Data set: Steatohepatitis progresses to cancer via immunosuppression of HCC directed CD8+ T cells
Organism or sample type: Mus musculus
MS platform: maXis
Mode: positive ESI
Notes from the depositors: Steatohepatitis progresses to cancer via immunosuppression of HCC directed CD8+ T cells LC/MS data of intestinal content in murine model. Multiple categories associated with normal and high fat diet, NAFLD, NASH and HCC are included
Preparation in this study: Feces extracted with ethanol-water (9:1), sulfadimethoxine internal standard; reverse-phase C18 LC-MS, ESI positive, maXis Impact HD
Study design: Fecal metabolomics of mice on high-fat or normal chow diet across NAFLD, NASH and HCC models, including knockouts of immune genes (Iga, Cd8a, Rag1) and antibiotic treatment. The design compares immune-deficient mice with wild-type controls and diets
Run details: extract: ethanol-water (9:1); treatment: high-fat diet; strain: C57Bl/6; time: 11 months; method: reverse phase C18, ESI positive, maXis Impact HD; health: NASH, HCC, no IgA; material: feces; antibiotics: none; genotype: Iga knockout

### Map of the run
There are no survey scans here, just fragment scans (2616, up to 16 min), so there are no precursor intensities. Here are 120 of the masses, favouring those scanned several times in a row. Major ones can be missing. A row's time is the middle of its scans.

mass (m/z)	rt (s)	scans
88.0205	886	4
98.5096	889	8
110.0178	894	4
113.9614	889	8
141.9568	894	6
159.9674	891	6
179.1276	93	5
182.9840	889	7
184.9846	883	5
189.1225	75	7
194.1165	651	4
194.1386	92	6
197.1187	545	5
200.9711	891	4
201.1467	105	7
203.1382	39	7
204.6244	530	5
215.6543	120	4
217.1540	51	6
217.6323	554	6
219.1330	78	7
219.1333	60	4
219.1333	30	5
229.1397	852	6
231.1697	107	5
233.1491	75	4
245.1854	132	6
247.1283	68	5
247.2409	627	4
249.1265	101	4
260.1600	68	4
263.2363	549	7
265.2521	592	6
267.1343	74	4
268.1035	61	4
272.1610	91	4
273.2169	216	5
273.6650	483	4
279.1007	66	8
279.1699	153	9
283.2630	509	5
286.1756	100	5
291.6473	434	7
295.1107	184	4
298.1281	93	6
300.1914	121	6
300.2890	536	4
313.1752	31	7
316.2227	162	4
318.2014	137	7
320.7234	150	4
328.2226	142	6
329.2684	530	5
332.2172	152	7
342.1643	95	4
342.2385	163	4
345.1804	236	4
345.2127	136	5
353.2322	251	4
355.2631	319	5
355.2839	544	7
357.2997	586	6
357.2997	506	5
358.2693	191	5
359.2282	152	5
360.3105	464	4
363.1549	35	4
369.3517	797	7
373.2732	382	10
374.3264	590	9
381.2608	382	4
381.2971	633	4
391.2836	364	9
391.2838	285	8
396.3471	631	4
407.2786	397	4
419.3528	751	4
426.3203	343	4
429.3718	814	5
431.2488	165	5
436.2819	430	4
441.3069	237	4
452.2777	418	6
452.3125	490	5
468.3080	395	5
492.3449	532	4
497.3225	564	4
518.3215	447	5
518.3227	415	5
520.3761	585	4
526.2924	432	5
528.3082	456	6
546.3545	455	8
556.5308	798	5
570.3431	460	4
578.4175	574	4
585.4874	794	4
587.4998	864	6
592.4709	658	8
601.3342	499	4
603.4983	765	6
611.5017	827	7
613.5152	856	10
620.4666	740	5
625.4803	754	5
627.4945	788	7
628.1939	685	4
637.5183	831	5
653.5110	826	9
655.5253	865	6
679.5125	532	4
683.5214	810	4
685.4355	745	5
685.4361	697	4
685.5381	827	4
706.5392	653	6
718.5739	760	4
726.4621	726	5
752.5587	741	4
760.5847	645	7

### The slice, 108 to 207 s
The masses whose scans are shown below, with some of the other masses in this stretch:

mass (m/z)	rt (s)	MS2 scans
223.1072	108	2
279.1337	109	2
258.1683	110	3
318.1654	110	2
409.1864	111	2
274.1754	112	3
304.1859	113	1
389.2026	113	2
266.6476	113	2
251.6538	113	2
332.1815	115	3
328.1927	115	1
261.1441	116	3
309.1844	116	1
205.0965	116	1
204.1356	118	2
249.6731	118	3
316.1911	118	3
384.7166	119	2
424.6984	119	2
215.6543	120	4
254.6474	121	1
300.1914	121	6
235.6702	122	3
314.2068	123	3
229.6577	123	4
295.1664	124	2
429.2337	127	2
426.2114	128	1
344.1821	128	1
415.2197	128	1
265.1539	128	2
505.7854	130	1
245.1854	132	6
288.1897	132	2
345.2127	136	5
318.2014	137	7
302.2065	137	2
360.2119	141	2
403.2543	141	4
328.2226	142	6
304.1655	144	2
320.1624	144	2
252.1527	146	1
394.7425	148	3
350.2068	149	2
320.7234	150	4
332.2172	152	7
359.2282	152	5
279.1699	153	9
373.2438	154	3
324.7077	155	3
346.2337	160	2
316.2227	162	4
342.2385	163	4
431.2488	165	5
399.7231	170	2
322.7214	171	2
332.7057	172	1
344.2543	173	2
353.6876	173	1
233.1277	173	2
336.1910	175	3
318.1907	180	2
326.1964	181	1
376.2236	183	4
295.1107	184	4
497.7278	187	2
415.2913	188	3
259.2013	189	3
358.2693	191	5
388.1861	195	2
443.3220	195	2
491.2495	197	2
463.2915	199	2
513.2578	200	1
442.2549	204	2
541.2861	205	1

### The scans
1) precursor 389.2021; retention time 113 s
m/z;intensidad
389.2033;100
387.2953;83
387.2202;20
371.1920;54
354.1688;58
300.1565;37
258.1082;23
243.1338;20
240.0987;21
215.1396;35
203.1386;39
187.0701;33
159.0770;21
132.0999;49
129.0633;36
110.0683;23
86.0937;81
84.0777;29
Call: Not annotated.

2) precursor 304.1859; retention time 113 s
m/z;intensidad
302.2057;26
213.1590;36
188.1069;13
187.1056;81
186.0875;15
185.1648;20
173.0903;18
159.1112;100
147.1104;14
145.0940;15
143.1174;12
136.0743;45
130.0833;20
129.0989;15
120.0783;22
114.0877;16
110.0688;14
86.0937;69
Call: Ion C13H26N3O5+, likely [M+H]+ of C13H25N3O5; structure open. A better scan would help confirm this. Confidence 0.78.
Chance of each structure for C13H25N3O5 [M+H]+: Thr-Ala-Leu, CC(C)CC(NC(=O)C(C)NC(=O)C(N)C(C)O)C(=O)O, p=11%; Thr-Ala-Ile, CCC(C)C(NC(=O)C(C)NC(=O)C(N)C(C)O)C(=O)O, p=7%; Ala-Thr-Leu, CC(C)CC(NC(=O)C(NC(=O)C(C)N)C(C)O)C(=O)O, p=3%; something else, p=79%
Peak assignments: 213.1590 C11H21N2O2+ (loss of C2H5NO3); 187.1056 C8H15N2O3+; 173.0903 C7H13N2O3+; 159.1112 C7H15N2O2+; 143.1174 C7H15N2O+; 136.0743 C8H10NO+

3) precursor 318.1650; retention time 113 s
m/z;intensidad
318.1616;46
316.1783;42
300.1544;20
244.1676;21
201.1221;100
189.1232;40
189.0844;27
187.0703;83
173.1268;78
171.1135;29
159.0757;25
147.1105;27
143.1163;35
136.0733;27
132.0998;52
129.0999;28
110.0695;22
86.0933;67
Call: Ion C13H24N3O6+, likely [M+H]+ of C13H23N3O6; structure open.

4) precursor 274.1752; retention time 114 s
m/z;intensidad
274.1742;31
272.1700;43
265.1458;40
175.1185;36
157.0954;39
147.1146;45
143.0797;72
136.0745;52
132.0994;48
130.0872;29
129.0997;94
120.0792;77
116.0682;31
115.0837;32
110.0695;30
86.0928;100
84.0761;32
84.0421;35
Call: Ion formula probably C12H24N3O4+. A better scan would help confirm this.

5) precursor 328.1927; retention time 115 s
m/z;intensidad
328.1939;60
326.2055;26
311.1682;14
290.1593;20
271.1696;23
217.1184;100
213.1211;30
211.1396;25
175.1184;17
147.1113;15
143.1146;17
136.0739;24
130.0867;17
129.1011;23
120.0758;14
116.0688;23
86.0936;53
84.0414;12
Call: Ion formula probably C17H30NO3S+. The call may need more than this one scan. Some main peaks are unassigned, so the spectrum may be mixed.

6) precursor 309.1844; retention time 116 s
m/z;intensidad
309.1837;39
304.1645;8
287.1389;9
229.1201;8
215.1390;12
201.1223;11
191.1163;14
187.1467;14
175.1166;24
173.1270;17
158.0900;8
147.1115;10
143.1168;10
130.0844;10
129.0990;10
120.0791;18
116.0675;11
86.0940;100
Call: Fragments with one fitting formula: 147.1115 C6H15N2O2+.

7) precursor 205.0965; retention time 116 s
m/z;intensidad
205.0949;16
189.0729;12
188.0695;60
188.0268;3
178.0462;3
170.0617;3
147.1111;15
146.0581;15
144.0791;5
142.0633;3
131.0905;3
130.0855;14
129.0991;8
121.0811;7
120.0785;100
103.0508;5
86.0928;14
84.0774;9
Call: Composition C11H13N2O2+; not identified further. A better scan would help confirm this.

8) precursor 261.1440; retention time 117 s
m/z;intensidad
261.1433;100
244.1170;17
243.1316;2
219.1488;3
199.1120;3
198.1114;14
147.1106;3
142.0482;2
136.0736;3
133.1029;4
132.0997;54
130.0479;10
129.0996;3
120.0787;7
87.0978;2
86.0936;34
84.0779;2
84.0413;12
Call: Composition C11H21N2O5+; not identified further. A better scan would help confirm this.

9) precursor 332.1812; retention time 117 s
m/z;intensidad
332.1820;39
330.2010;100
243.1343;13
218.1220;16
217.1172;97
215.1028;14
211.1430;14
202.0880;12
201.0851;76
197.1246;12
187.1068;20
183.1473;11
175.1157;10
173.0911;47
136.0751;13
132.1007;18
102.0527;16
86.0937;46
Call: Ion C14H26N3O6+, likely [M+H]+ of C14H25N3O6; structure open. Confidence 0.98.
Chance of each structure for C14H25N3O6 [M+H]+: Glu-Ala-Leu, CC(C)CC(NC(=O)C(C)NC(=O)C(N)CCC(=O)O)C(=O)O, p=7%; Glu-Ala-Ile, CCC(C)C(NC(=O)C(C)NC(=O)C(N)CCC(=O)O)C(=O)O, p=4%; something else, p=89%
Peak assignments: 332.1820 C14H26N3O6+ (precursor); 243.1343 C14H17N3O+•; 217.1172 C9H17N2O4+; 215.1028 C12H13N3O+•; 211.1430 C11H19N2O2+; 201.0851 C8H13N2O4+; 187.1068 C8H15N2O3+; 183.1473 C10H19N2O+; 173.0911 C7H13N2O3+; 136.0751 C8H10NO+; 132.1007 C6H14NO2+

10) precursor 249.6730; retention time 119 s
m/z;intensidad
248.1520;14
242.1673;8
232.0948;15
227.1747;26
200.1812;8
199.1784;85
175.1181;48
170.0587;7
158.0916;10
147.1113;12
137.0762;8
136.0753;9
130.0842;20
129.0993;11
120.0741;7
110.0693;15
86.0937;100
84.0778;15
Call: Unknown.

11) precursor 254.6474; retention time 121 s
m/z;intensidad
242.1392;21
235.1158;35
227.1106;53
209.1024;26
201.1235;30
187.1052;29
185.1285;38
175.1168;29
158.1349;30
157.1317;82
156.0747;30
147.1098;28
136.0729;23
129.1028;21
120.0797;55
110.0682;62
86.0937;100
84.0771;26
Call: No confident match or formula.

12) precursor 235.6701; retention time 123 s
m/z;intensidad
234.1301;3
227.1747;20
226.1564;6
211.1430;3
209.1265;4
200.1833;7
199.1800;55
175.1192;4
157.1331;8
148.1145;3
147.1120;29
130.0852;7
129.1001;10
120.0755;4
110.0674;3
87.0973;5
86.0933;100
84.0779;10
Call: No confident match or formula.

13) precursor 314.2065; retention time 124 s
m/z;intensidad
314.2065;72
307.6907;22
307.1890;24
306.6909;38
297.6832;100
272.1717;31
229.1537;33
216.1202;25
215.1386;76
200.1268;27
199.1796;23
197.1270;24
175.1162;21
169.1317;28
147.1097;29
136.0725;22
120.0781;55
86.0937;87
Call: Composition C15H28N3O4+; not identified further. A better scan would help confirm this.

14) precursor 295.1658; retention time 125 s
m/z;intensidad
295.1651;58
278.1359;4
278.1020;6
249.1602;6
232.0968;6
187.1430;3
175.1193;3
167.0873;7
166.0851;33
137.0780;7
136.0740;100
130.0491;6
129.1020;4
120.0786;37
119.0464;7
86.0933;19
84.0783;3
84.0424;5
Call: [M+H]+ of C15H22N2O4; probably H-Tyr-Leu-OH, CC(C)CC(NC(=O)C(N)Cc1ccc(O)cc1)C(=O)O or a near isomer. Confidence 0.88. Likely class: Carboxylic acids and derivatives. A better scan would help confirm this.
Chance of each structure for C15H22N2O4 [M+H]+: H-Tyr-Leu-OH, CC(C)CC(NC(=O)C(N)Cc1ccc(O)cc1)C(=O)O, p=36%; H-Tyr-Ile-OH, CCC(C)C(NC(=O)C(N)Cc1ccc(O)cc1)C(=O)O, p=8%; something else, p=56%
Peak assignments: 295.1651 C15H23N2O4+ (precursor); 166.0851 C9H12NO2+; 136.0740 C8H10NO+; 130.0491 C5H8NO3+

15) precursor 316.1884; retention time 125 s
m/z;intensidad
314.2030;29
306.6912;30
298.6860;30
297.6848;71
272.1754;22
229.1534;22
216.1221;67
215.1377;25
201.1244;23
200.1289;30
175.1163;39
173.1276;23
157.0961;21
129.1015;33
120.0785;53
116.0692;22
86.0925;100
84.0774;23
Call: Fragments with one fitting formula: 129.1015 C6H13N2O+, 116.0692 C5H10NO2+.

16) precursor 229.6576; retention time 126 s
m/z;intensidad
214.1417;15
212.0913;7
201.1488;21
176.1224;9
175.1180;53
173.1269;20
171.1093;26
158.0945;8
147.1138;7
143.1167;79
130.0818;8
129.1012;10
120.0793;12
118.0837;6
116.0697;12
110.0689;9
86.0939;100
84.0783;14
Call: Unassigned.

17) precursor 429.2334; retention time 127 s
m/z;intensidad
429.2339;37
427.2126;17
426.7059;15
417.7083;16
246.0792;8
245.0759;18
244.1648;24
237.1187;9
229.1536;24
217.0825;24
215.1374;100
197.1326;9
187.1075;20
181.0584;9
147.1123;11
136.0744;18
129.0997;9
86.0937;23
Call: Ion C19H33N4O7+, likely [M+H]+ of C19H32N4O7; structure open. A better scan would help confirm this. Confidence 0.89.
Chance of each structure for C19H32N4O7 [M+H]+: CC(C)C(N)C(=O)NC(CC(=O)O)C(=O)N1CCCC1C(=O)NC(C(=O)O)C(C)C (in silico), p=5%; CC(C)C(NC(=O)C1CCCN1C(=O)C(NC(=O)C(N)CC(=O)O)C(C)C)C(=O)O (in silico), p=5%; something else, p=90%
Peak assignments: 429.2339 C19H33N4O7+ (precursor); 245.0759 C9H13N2O6+; 244.1648 C11H22N3O3+; 237.1187 C7H17N4O5+; 229.1536 C11H21N2O3+; 217.0825 C11H11N3O2+•; 215.1374 C10H19N2O3+; 147.1123 C6H15N2O2+; 136.0744 C8H10NO+

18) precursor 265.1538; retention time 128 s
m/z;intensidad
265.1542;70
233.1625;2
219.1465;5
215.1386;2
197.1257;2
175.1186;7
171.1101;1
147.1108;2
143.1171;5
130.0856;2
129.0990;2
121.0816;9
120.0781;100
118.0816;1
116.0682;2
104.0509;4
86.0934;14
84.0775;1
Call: Ion C14H21N2O3+, likely [M+H]+ of C14H20N2O3; structure open. A better scan would help confirm this. Confidence 0.86.
Chance of each structure for C14H20N2O3 [M+H]+: Phenylalanylvaline, CC(C)C(NC(=O)C(N)Cc1ccccc1)C(=O)O, p=12%; something else, p=88%
Peak assignments: 265.1542 C14H21N2O3+ (precursor); 143.1171 C7H15N2O+

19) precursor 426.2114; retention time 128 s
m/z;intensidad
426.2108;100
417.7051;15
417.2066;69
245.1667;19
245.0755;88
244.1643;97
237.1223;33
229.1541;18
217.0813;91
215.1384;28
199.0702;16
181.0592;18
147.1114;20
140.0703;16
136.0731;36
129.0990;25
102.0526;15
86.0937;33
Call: Fragments with one fitting formula: 147.1114 C6H15N2O2+, 140.0703 C7H10NO2+.

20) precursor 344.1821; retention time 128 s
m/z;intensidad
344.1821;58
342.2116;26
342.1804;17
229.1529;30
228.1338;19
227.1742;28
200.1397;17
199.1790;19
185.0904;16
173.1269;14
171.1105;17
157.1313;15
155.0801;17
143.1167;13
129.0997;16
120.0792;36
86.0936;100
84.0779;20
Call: Fragments with one fitting formula: 120.0792 C8H10N+. Often a marker: 120.0792 (phenylalanine immonium); isomers are possible.

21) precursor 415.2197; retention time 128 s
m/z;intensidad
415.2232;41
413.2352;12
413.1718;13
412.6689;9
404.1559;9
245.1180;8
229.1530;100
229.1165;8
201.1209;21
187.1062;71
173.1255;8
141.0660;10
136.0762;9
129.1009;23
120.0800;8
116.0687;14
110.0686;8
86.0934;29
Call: Ion C18H31N4O7+, likely [M+H]+ of C18H30N4O7; structure open. A better scan would help confirm this. Confidence 0.79.
Peak assignments: 229.1530 C11H21N2O3+; 229.1165 C10H17N2O4+; 201.1209 C9H17N2O3+; 187.1062 C8H15N2O3+; 129.1009 C6H13N2O+; 120.0800 C8H10N+

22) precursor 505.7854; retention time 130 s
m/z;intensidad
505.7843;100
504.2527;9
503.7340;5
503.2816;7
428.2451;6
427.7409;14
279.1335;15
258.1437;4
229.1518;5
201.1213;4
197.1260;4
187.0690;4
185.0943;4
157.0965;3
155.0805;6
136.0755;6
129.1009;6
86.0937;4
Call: Fragments with one fitting formula: 155.0805 C7H11N2O2+, 136.0755 C8H10NO+. Often a marker: 136.0755 (tyrosine immonium); isomers are possible.

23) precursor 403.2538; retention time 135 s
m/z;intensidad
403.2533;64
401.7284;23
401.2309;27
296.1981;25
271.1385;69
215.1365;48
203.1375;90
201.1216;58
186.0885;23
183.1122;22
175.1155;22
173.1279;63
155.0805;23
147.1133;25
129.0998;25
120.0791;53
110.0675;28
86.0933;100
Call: Ion C18H35N4O6+, likely [M+H]+ of C18H34N4O6; structure open. A better scan would help confirm this. Confidence 0.75.
Peak assignments: 403.2533 C18H35N4O6+ (precursor); 271.1385 C11H19N4O4+; 215.1365 C10H19N2O3+; 203.1375 C9H19N2O3+; 201.1216 C9H17N2O3+; 186.0885 C10H10N4+•; 183.1122 C9H15N2O2+; 173.1279 C8H17N2O2+; 155.0805 C7H11N2O2+; 120.0791 C8H10N+

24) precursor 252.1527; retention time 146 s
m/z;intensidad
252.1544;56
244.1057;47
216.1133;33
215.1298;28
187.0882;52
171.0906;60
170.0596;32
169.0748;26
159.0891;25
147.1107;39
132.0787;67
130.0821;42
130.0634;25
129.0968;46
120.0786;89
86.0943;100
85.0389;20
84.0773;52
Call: No confident match or formula.

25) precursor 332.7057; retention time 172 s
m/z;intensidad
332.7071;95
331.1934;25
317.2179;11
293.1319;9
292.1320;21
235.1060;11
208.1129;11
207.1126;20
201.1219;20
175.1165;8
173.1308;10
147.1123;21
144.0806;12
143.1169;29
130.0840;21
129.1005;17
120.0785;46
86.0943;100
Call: Unknown.

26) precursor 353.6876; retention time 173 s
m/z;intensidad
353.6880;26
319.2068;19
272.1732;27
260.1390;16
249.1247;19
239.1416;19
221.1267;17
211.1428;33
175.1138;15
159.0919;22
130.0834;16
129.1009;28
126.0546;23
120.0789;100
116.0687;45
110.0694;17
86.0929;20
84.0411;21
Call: Fragments with one fitting formula: 126.0546 C6H8NO2+.

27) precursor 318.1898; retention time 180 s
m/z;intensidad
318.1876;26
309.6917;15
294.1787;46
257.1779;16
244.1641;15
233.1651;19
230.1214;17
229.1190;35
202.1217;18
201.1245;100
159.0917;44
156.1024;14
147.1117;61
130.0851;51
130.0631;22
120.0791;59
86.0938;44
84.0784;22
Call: Ion formula probably C15H28NO6+. The call may need more than this one scan. Some main peaks are unassigned, so the spectrum may be mixed.

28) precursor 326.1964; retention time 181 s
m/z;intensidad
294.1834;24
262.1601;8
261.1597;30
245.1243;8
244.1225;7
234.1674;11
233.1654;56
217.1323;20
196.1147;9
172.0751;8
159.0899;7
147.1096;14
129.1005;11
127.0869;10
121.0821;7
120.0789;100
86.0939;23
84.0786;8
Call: Fragments with one fitting formula: 159.0899 C10H11N2+.

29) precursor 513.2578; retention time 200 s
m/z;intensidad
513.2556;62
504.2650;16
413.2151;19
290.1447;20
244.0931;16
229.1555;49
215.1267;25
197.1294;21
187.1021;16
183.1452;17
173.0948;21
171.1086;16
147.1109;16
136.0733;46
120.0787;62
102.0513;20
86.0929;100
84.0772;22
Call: Fragments with one fitting formula: 147.1109 C6H15N2O2+.

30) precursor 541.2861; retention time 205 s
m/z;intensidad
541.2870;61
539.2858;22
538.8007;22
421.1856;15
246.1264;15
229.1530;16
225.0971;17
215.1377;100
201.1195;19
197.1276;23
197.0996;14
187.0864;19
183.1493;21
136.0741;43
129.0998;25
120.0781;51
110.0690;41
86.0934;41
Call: Unassigned.

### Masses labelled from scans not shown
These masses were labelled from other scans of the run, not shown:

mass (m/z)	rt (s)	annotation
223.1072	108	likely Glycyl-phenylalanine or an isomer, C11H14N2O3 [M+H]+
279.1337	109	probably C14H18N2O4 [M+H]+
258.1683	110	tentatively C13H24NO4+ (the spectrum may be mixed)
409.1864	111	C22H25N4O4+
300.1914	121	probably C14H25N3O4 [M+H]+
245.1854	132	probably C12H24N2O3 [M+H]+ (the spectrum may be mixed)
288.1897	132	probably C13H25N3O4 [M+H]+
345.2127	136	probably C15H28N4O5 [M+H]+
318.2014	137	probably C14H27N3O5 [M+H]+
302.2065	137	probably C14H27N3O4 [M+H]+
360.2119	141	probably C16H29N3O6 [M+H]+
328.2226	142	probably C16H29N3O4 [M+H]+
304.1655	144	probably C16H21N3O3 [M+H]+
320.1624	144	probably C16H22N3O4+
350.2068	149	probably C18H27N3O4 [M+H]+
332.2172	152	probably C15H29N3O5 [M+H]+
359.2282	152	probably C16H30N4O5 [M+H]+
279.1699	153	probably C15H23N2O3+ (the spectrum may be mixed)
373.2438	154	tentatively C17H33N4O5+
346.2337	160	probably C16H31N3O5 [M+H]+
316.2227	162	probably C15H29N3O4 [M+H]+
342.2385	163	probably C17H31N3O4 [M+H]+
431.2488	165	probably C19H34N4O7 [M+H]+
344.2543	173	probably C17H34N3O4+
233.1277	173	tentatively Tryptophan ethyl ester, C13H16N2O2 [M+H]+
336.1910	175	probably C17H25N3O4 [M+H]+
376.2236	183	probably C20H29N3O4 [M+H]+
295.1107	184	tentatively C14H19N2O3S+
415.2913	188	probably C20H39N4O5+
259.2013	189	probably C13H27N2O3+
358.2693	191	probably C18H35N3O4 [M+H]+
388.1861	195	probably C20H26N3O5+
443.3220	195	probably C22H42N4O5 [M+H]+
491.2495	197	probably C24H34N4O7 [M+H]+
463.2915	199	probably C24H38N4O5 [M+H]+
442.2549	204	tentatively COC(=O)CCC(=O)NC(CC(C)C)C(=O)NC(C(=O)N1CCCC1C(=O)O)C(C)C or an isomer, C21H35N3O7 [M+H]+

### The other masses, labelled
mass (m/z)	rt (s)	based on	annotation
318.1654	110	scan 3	probably C13H23N3O6 [M+H]+
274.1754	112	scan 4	tentatively C12H24N3O4+
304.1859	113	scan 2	probably C13H25N3O5 [M+H]+
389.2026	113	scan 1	unknown
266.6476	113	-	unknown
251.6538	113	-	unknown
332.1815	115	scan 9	probably C14H25N3O6 [M+H]+
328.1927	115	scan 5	tentatively C17H30NO3S+ (the spectrum may be mixed)
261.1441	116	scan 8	probably C11H21N2O5+
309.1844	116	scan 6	unknown
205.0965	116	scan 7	probably C11H13N2O2+
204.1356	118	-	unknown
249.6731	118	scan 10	unknown
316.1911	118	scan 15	unknown
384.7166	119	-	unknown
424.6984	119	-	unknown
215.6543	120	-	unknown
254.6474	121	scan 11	unknown
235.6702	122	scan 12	unknown
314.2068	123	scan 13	probably C15H28N3O4+
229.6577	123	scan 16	unknown
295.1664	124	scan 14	likely H-Tyr-Leu-OH or an isomer, C15H22N2O4 [M+H]+
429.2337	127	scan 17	probably C19H32N4O7 [M+H]+
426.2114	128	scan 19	unknown
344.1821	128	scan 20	unknown
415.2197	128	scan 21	probably C18H30N4O7 [M+H]+
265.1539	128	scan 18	probably C14H20N2O3 [M+H]+
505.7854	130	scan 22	unknown
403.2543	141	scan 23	probably C18H34N4O6 [M+H]+
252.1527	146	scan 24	unknown
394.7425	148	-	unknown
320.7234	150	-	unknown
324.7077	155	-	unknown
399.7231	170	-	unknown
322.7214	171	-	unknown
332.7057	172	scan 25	unknown
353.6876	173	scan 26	unknown
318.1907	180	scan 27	tentatively C15H28NO6+ (the spectrum may be mixed)
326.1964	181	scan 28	unknown
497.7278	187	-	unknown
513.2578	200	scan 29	unknown
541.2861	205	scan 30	unknown